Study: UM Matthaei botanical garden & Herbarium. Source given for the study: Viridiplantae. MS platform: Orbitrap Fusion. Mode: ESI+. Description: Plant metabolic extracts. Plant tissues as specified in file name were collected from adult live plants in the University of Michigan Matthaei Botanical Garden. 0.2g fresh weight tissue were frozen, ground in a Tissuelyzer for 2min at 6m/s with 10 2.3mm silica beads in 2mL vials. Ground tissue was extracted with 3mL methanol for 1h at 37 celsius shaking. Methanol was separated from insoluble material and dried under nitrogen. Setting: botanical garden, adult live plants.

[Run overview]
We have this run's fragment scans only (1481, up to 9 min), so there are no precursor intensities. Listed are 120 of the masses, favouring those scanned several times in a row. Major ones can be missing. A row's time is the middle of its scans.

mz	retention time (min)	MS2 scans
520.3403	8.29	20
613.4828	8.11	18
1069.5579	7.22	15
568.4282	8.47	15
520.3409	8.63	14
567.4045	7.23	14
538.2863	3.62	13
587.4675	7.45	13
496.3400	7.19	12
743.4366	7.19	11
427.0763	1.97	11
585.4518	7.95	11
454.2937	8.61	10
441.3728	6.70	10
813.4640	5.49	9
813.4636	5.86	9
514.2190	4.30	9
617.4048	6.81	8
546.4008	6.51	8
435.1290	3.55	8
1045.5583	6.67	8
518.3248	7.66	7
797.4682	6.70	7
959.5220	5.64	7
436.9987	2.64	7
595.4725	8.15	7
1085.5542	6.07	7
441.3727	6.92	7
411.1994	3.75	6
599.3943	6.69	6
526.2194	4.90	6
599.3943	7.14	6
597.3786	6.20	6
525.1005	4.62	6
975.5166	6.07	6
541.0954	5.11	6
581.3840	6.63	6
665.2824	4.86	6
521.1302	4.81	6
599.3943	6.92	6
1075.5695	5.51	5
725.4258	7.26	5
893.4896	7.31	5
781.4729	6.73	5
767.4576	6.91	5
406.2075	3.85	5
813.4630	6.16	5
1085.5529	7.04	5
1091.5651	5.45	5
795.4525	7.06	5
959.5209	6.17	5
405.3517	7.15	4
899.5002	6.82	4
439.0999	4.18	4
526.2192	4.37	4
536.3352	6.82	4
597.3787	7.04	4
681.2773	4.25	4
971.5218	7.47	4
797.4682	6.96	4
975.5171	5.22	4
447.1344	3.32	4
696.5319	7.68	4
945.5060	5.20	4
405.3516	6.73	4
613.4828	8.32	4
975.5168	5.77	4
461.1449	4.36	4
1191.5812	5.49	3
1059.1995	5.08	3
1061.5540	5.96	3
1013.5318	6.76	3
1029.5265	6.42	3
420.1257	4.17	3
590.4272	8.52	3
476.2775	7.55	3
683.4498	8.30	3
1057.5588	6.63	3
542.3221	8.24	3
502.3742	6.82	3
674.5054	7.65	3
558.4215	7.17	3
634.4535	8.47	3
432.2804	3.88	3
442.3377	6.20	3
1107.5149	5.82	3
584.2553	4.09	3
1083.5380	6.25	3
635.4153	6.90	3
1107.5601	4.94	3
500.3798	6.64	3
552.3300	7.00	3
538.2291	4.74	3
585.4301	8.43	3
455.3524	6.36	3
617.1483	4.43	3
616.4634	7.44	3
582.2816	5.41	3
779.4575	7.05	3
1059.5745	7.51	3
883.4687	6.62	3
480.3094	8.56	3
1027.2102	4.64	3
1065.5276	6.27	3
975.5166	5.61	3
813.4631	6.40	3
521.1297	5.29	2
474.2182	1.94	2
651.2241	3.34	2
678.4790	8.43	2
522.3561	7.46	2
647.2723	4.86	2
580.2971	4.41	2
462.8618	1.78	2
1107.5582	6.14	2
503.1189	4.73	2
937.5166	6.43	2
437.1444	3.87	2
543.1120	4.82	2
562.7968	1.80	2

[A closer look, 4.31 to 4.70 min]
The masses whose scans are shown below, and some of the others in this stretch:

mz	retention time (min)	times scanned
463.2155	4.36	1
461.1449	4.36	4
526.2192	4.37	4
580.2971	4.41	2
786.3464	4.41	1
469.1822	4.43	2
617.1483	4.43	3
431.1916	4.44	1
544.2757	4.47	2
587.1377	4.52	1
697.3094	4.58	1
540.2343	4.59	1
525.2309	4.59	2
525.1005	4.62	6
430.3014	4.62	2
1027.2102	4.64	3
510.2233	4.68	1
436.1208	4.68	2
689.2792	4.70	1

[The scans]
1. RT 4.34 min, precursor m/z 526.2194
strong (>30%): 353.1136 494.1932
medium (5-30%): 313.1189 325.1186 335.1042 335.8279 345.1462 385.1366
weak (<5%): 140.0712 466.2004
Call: Best ion formula, uncertain: C27H32N3O8+. Confidence 0.51.
Annotated peaks:
140.0712: C7H10NO2+
313.1189: C17H17N2O4+
325.1186: C18H17N2O4+
335.1042: C19H15N2O4+ loss of C8H17NO4
345.1462: C18H21N2O5+ loss of C9H11NO3
353.1136: C19H17N2O5+ loss of C8H15NO3
494.1932: C26H28N3O7+ loss of CH4O

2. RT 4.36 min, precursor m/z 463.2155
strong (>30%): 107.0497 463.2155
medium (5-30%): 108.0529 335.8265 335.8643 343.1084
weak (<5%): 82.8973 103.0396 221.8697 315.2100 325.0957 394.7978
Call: Low-mass fragments fit 107.0497 C7H7O+, 103.0396 C4H7O3+.

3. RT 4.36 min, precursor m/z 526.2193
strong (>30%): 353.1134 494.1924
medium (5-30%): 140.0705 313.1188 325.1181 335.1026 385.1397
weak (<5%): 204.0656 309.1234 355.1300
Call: Best ion formula, uncertain: C27H32N3O8+. Confidence 0.51.
Annotated peaks:
140.0705: C7H10NO2+
204.0656: C11H10NO3+
309.1234: C18H17N2O3+
313.1188: C17H17N2O4+
325.1181: C18H17N2O4+
335.1026: C19H15N2O4+ loss of C8H17NO4
353.1134: C19H17N2O5+ loss of C8H15NO3
355.1300: C19H19N2O5+ loss of C8H13NO3
385.1397: C20H21N2O6+ loss of C7H11NO2
494.1924: C26H28N3O7+ loss of CH4O

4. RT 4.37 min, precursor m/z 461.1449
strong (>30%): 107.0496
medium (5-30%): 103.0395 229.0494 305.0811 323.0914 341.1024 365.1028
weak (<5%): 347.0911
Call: Likely formula C23H24O10 ([M+H]+, ion C23H25O10+). Confidence 0.85.
Annotated peaks:
103.0395: C4H7O3+
107.0496: C7H7O+
229.0494: C13H9O4+
323.0914: C19H15O5+ loss of C4H10O5
341.1024: C19H17O6+ loss of C4H8O4
347.0911: C21H15O5+
365.1028: C21H17O6+

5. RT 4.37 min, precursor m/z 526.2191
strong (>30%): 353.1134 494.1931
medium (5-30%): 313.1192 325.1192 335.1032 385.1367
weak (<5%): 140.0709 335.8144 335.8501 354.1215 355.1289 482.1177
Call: Best ion formula, uncertain: C27H32N3O8+. Confidence 0.51.
Annotated peaks:
140.0709: C7H10NO2+
313.1192: C17H17N2O4+
325.1192: C18H17N2O4+
335.1032: C19H15N2O4+ loss of C8H17NO4
353.1134: C19H17N2O5+ loss of C8H15NO3
355.1289: C19H19N2O5+ loss of C8H13NO3
494.1931: C26H28N3O7+ loss of CH4O

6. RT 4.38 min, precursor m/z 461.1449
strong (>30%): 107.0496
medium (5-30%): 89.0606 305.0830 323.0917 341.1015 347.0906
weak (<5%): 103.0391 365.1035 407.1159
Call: Likely formula C23H24O10 ([M+H]+, ion C23H25O10+). Confidence 0.84.
Annotated peaks:
89.0606: C4H9O2+
103.0391: C4H7O3+
107.0496: C7H7O+
323.0917: C19H15O5+ loss of C4H10O5
341.1015: C19H17O6+ loss of C4H8O4
365.1035: C21H17O6+

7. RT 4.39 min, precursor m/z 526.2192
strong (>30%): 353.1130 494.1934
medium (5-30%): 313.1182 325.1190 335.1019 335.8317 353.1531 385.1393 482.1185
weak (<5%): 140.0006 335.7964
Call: Best ion formula, uncertain: C27H32N3O8+. Confidence 0.51.
Annotated peaks:
313.1182: C17H17N2O4+
325.1190: C18H17N2O4+
353.1130: C19H17N2O5+ loss of C8H15NO3
353.1531: C25H21O2+
385.1393: C20H21N2O6+ loss of C7H11NO2
494.1934: C26H28N3O7+ loss of CH4O

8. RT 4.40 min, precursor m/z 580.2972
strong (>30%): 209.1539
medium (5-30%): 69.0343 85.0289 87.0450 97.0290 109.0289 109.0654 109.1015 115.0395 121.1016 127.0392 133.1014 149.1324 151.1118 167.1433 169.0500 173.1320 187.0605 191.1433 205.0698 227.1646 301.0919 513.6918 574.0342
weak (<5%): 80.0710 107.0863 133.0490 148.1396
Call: Likely formula C26H42O13 ([M+NH4]+, ion C26H46NO13+). Confidence 0.96.
Annotated peaks:
69.0343: C4H5O+
85.0289: C4H5O2+
87.0450: C4H7O2+
97.0290: C5H5O2+
107.0863: C8H11+
109.0289: C6H5O2+
109.0654: C7H9O+
109.1015: C8H13+
115.0395: C5H7O3+
121.1016: C9H13+
127.0392: C6H7O3+
133.1014: C10H13+
151.1118: C10H15O+
167.1433: C11H19O+
169.0500: C8H9O4+
173.1320: C13H17+
187.0605: C8H11O5+
191.1433: C13H19O+
209.1539: C13H21O2+
227.1646: C13H23O3+
301.0919: C13H17O8+

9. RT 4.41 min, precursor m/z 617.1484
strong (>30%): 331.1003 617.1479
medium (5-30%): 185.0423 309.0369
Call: [M+Na]+ of C27H30O15; probably kaempferol-3-O-rutinoside, CC1OC(OCC2OC(Oc3c(-c4ccc(O)cc4)oc4cc(O)cc(O)c4c3=O)C(O)C(O)C2O)C(O)C(O)C1O or a near isomer. Confidence 0.81.
Annotated peaks:
185.0423: C6H10NaO5+
309.0369: C15H10NaO6+
331.1003: C12H20NaO9+
617.1479: precursor

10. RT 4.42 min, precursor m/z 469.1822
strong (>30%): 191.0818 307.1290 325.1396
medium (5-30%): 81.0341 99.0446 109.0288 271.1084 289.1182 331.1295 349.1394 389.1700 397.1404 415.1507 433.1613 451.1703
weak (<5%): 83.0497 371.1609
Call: Best ion formula, uncertain: C21H29N2O10+. Confidence 0.85.
Annotated peaks:
81.0341: C5H5O+
83.0497: C5H7O+
99.0446: C5H7O2+
109.0288: C6H5O2+
191.0818: C10H11N2O2+
271.1084: C15H15N2O3+ loss of C6H14O7
289.1182: C15H17N2O4+ loss of C6H12O6
307.1290: C15H19N2O5+ loss of C6H10O5
325.1396: C15H21N2O6+ loss of C6H8O4
331.1295: C17H19N2O5+ loss of C4H10O5
349.1394: C17H21N2O6+ loss of C4H8O4
371.1609: C20H23N2O5+
397.1404: C21H21N2O6+
415.1507: C21H23N2O7+ loss of 3 H2O
433.1613: C21H25N2O8+ loss of 2 H2O

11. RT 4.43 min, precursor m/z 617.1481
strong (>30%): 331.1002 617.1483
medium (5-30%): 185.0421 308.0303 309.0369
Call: [M+Na]+ of C27H30O15; probably kaempferol-3-O-rutinoside, CC1OC(OCC2OC(Oc3c(-c4ccc(O)cc4)oc4cc(O)cc(O)c4c3=O)C(O)C(O)C2O)C(O)C(O)C1O or a near isomer. Confidence 0.82. Likely class: Flavonoids.
Annotated peaks:
185.0421: C6H10NaO5+
309.0369: C15H10NaO6+
331.1002: C12H20NaO9+
617.1483: precursor

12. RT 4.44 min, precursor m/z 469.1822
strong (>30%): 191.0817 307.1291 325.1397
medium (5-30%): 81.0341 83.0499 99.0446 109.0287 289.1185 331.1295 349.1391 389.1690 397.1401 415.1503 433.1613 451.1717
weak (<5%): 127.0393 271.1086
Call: Best ion formula, uncertain: C21H29N2O10+. Confidence 0.85.
Annotated peaks:
81.0341: C5H5O+
83.0499: C5H7O+
99.0446: C5H7O2+
109.0287: C6H5O2+
127.0393: C6H7O3+
191.0817: C10H11N2O2+
271.1086: C15H15N2O3+ loss of C6H14O7
289.1185: C15H17N2O4+ loss of C6H12O6
307.1291: C15H19N2O5+ loss of C6H10O5
325.1397: C15H21N2O6+ loss of C6H8O4
331.1295: C17H19N2O5+ loss of C4H10O5
349.1391: C17H21N2O6+ loss of C4H8O4
397.1401: C21H21N2O6+
415.1503: C21H23N2O7+ loss of 3 H2O
433.1613: C21H25N2O8+ loss of 2 H2O
451.1717: C21H27N2O9+ loss of H2O

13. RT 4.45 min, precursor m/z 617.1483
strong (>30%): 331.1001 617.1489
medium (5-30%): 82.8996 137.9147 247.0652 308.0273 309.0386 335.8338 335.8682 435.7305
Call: Likely formula C27H30O15 ([M+Na]+, ion C27H30NaO15+). A better scan would help confirm this. Confidence 0.78.
Annotated peaks:
309.0386: C15H10NaO6+
331.1001: C12H20NaO9+
617.1489: precursor
Possible structures for C27H30O15 [M+Na]+ (probability):
kaempferol-3-O-rutinoside, CC1OC(OCC2OC(Oc3c(-c4ccc(O)cc4)oc4cc(O)cc(O)c4c3=O)C(O)C(O)C2O)C(O)C(O)C1O, p=39%
Kaempferol-7-O-neohesperidoside, CC1OC(OC2C(Oc3cc(O)c4c(=O)c(O)c(-c5ccc(O)cc5)oc4c3)OC(CO)C(O)C2O)C(O)C(O)C1O, p=21%
Chiirirhamnin, CC1OC(Oc2cc(O)c3c(=O)c(O)c(-c4ccc(O)cc4)oc3c2)C(OC2OC(CO)C(O)C(O)C2O)C(O)C1O, p=13%
CC1OC(OCC2OC(Oc3cc(O)cc4oc(-c5ccc(O)cc5)c(O)c(=O)c34)C(O)C(O)C2O)C(O)C(O)C1O, p=4%
other, p=23%

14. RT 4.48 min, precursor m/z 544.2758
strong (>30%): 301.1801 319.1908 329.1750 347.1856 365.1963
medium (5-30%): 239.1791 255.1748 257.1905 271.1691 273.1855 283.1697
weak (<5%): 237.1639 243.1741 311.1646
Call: Likely formula C26H38O11 ([M+NH4]+, ion C26H42NO11+). Confidence 0.98.
Annotated peaks:
237.1639: C18H21+
239.1791: C18H23+
243.1741: C17H23O+
255.1748: C18H23O+
257.1905: C18H25O+
271.1691: C18H23O2+
273.1855: C18H25O2+
283.1697: C19H23O2+
301.1801: C19H25O3+
319.1908: C19H27O4+
347.1856: C20H27O5+ loss of C6H15NO6
365.1963: C20H29O6+ loss of C6H13NO5

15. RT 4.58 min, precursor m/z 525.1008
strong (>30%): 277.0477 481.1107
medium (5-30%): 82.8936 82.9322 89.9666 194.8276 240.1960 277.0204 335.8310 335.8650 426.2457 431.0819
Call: Best ion formula, uncertain: C24H22NaO12+. Confidence 0.86.
Annotated peaks:
277.0204: C9H9O10+
277.0477: C15H10NaO4+
481.1107: C23H22NaO10+ loss of CO2

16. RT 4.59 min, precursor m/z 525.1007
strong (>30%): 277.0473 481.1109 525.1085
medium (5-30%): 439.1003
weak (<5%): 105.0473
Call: [M+Na]+ of C24H22O12; probably Malonyldaidzin, O=C(O)CC(=O)OCC1OC(Oc2ccc3c(=O)c(-c4ccc(O)cc4)coc3c2)C(O)C(O)C1O or a near isomer. Confidence 0.83.
Annotated peaks:
277.0473: C15H10NaO4+
439.1003: C21H20NaO9+ loss of C3H2O3
481.1109: C23H22NaO10+ loss of CO2
Possible structures for C24H22O12 [M+Na]+ (probability):
Malonyldaidzin, O=C(O)CC(=O)OCC1OC(Oc2ccc3c(=O)c(-c4ccc(O)cc4)coc3c2)C(O)C(O)C1O, p=27%
O=C(O)CC(=O)OCC1OC(Oc2cc(O)c3c(=O)cc(-c4ccccc4)oc3c2)C(O)C(O)C1O, p=14%
O=C(O)CC(=O)OCC1OC(Oc2cc(O)c3c(=O)c(-c4ccccc4)coc3c2)C(O)C(O)C1O, p=5%
O=C(O)CC(=O)OCC1OC(Oc2cccc3c(=O)c(-c4ccc(O)cc4)coc23)C(O)C(O)C1O, p=4%
other, p=50%

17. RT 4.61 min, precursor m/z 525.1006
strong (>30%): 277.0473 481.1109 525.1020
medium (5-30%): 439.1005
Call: [M+Na]+ of C24H22O12; probably Malonyldaidzin, O=C(O)CC(=O)OCC1OC(Oc2ccc3c(=O)c(-c4ccc(O)cc4)coc3c2)C(O)C(O)C1O or a near isomer. Confidence 0.83.
Annotated peaks:
277.0473: C15H10NaO4+
439.1005: C21H20NaO9+ loss of C3H2O3
481.1109: C23H22NaO10+ loss of CO2
525.1020: precursor
Possible structures for C24H22O12 [M+Na]+ (probability):
Malonyldaidzin, O=C(O)CC(=O)OCC1OC(Oc2ccc3c(=O)c(-c4ccc(O)cc4)coc3c2)C(O)C(O)C1O, p=27%
O=C(O)CC(=O)OCC1OC(Oc2cc(O)c3c(=O)cc(-c4ccccc4)oc3c2)C(O)C(O)C1O, p=14%
O=C(O)CC(=O)OCC1OC(Oc2cc(O)c3c(=O)c(-c4ccccc4)coc3c2)C(O)C(O)C1O, p=5%
O=C(O)CC(=O)OCC1OC(Oc2cccc3c(=O)c(-c4ccc(O)cc4)coc23)C(O)C(O)C1O, p=4%
other, p=50%

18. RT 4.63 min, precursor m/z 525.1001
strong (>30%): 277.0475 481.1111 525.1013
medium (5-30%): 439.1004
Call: [M+Na]+ of C24H22O12; probably Malonyldaidzin, O=C(O)CC(=O)OCC1OC(Oc2ccc3c(=O)c(-c4ccc(O)cc4)coc3c2)C(O)C(O)C1O or a near isomer. Confidence 0.83.
Annotated peaks:
277.0475: C15H10NaO4+
439.1004: C21H20NaO9+ loss of C3H2O3
481.1111: C23H22NaO10+ loss of CO2
525.1013: precursor
Possible structures for C24H22O12 [M+Na]+ (probability):
Malonyldaidzin, O=C(O)CC(=O)OCC1OC(Oc2ccc3c(=O)c(-c4ccc(O)cc4)coc3c2)C(O)C(O)C1O, p=27%
O=C(O)CC(=O)OCC1OC(Oc2cc(O)c3c(=O)cc(-c4ccccc4)oc3c2)C(O)C(O)C1O, p=14%
O=C(O)CC(=O)OCC1OC(Oc2cc(O)c3c(=O)c(-c4ccccc4)coc3c2)C(O)C(O)C1O, p=5%
O=C(O)CC(=O)OCC1OC(Oc2cccc3c(=O)c(-c4ccc(O)cc4)coc23)C(O)C(O)C1O, p=4%
other, p=50%

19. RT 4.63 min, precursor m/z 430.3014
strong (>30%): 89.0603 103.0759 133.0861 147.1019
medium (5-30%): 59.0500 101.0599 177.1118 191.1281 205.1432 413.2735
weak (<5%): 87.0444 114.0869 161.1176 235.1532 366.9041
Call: Likely formula C19H40O9 ([M+NH4]+, ion C19H44NO9+). Confidence 0.96.
Annotated peaks:
59.0500: C3H7O+
87.0444: C4H7O2+
89.0603: C4H9O2+
101.0599: C5H9O2+
103.0759: C5H11O2+
133.0861: C6H13O3+
147.1019: C7H15O3+
161.1176: C8H17O3+
177.1118: C8H17O4+
191.1281: C9H19O4+
205.1432: C10H21O4+

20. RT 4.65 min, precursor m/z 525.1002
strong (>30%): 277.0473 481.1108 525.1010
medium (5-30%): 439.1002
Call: [M+Na]+ of C24H22O12; probably Malonyldaidzin, O=C(O)CC(=O)OCC1OC(Oc2ccc3c(=O)c(-c4ccc(O)cc4)coc3c2)C(O)C(O)C1O or a near isomer. Confidence 0.83.
Annotated peaks:
277.0473: C15H10NaO4+
439.1002: C21H20NaO9+ loss of C3H2O3
481.1108: C23H22NaO10+ loss of CO2
525.1010: precursor
Possible structures for C24H22O12 [M+Na]+ (probability):
Malonyldaidzin, O=C(O)CC(=O)OCC1OC(Oc2ccc3c(=O)c(-c4ccc(O)cc4)coc3c2)C(O)C(O)C1O, p=27%
O=C(O)CC(=O)OCC1OC(Oc2cc(O)c3c(=O)cc(-c4ccccc4)oc3c2)C(O)C(O)C1O, p=14%
O=C(O)CC(=O)OCC1OC(Oc2cc(O)c3c(=O)c(-c4ccccc4)coc3c2)C(O)C(O)C1O, p=5%
O=C(O)CC(=O)OCC1OC(Oc2cccc3c(=O)c(-c4ccc(O)cc4)coc23)C(O)C(O)C1O, p=4%
other, p=50%

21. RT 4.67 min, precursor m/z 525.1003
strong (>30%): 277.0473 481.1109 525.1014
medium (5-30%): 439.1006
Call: [M+Na]+ of C24H22O12; probably Malonyldaidzin, O=C(O)CC(=O)OCC1OC(Oc2ccc3c(=O)c(-c4ccc(O)cc4)coc3c2)C(O)C(O)C1O or a near isomer. Confidence 0.83.
Annotated peaks:
277.0473: C15H10NaO4+
439.1006: C21H20NaO9+ loss of C3H2O3
481.1109: C23H22NaO10+ loss of CO2
525.1014: precursor
Possible structures for C24H22O12 [M+Na]+ (probability):
Malonyldaidzin, O=C(O)CC(=O)OCC1OC(Oc2ccc3c(=O)c(-c4ccc(O)cc4)coc3c2)C(O)C(O)C1O, p=27%
O=C(O)CC(=O)OCC1OC(Oc2cc(O)c3c(=O)cc(-c4ccccc4)oc3c2)C(O)C(O)C1O, p=14%
O=C(O)CC(=O)OCC1OC(Oc2cc(O)c3c(=O)c(-c4ccccc4)coc3c2)C(O)C(O)C1O, p=5%
O=C(O)CC(=O)OCC1OC(Oc2cccc3c(=O)c(-c4ccc(O)cc4)coc23)C(O)C(O)C1O, p=4%
other, p=50%

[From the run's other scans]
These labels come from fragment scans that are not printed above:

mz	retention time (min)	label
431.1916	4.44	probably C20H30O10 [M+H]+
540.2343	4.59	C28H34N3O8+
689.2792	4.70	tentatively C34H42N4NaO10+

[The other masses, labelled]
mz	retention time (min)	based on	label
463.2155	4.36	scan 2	unlabelled
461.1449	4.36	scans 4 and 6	probably C23H24O10 [M+H]+
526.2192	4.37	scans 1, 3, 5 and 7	tentatively C27H32N3O8+
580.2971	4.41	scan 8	probably C26H42O13 [M+NH4]+
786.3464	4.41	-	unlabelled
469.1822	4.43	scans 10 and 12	tentatively C21H29N2O10+
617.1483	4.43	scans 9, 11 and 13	likely kaempferol-3-O-rutinoside or an isomer, C27H30O15 [M+Na]+
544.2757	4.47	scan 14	probably C26H38O11 [M+NH4]+
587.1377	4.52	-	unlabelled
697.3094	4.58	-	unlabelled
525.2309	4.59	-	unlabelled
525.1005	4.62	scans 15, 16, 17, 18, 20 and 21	likely Malonyldaidzin or an isomer, C24H22O12 [M+Na]+
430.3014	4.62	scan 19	probably C19H40O9 [M+NH4]+
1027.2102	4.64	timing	probably [2M+Na]+ of the molecule that gives 525.1005 (likely Malonyldaidzin or an isomer)
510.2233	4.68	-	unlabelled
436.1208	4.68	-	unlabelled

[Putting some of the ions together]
- At 4.62 min, 2 masses probably come from one molecule, likely Malonyldaidzin or an isomer (C24H22O12): 525.1005 [M+Na]+ and 1027.2102 [2M+Na]+.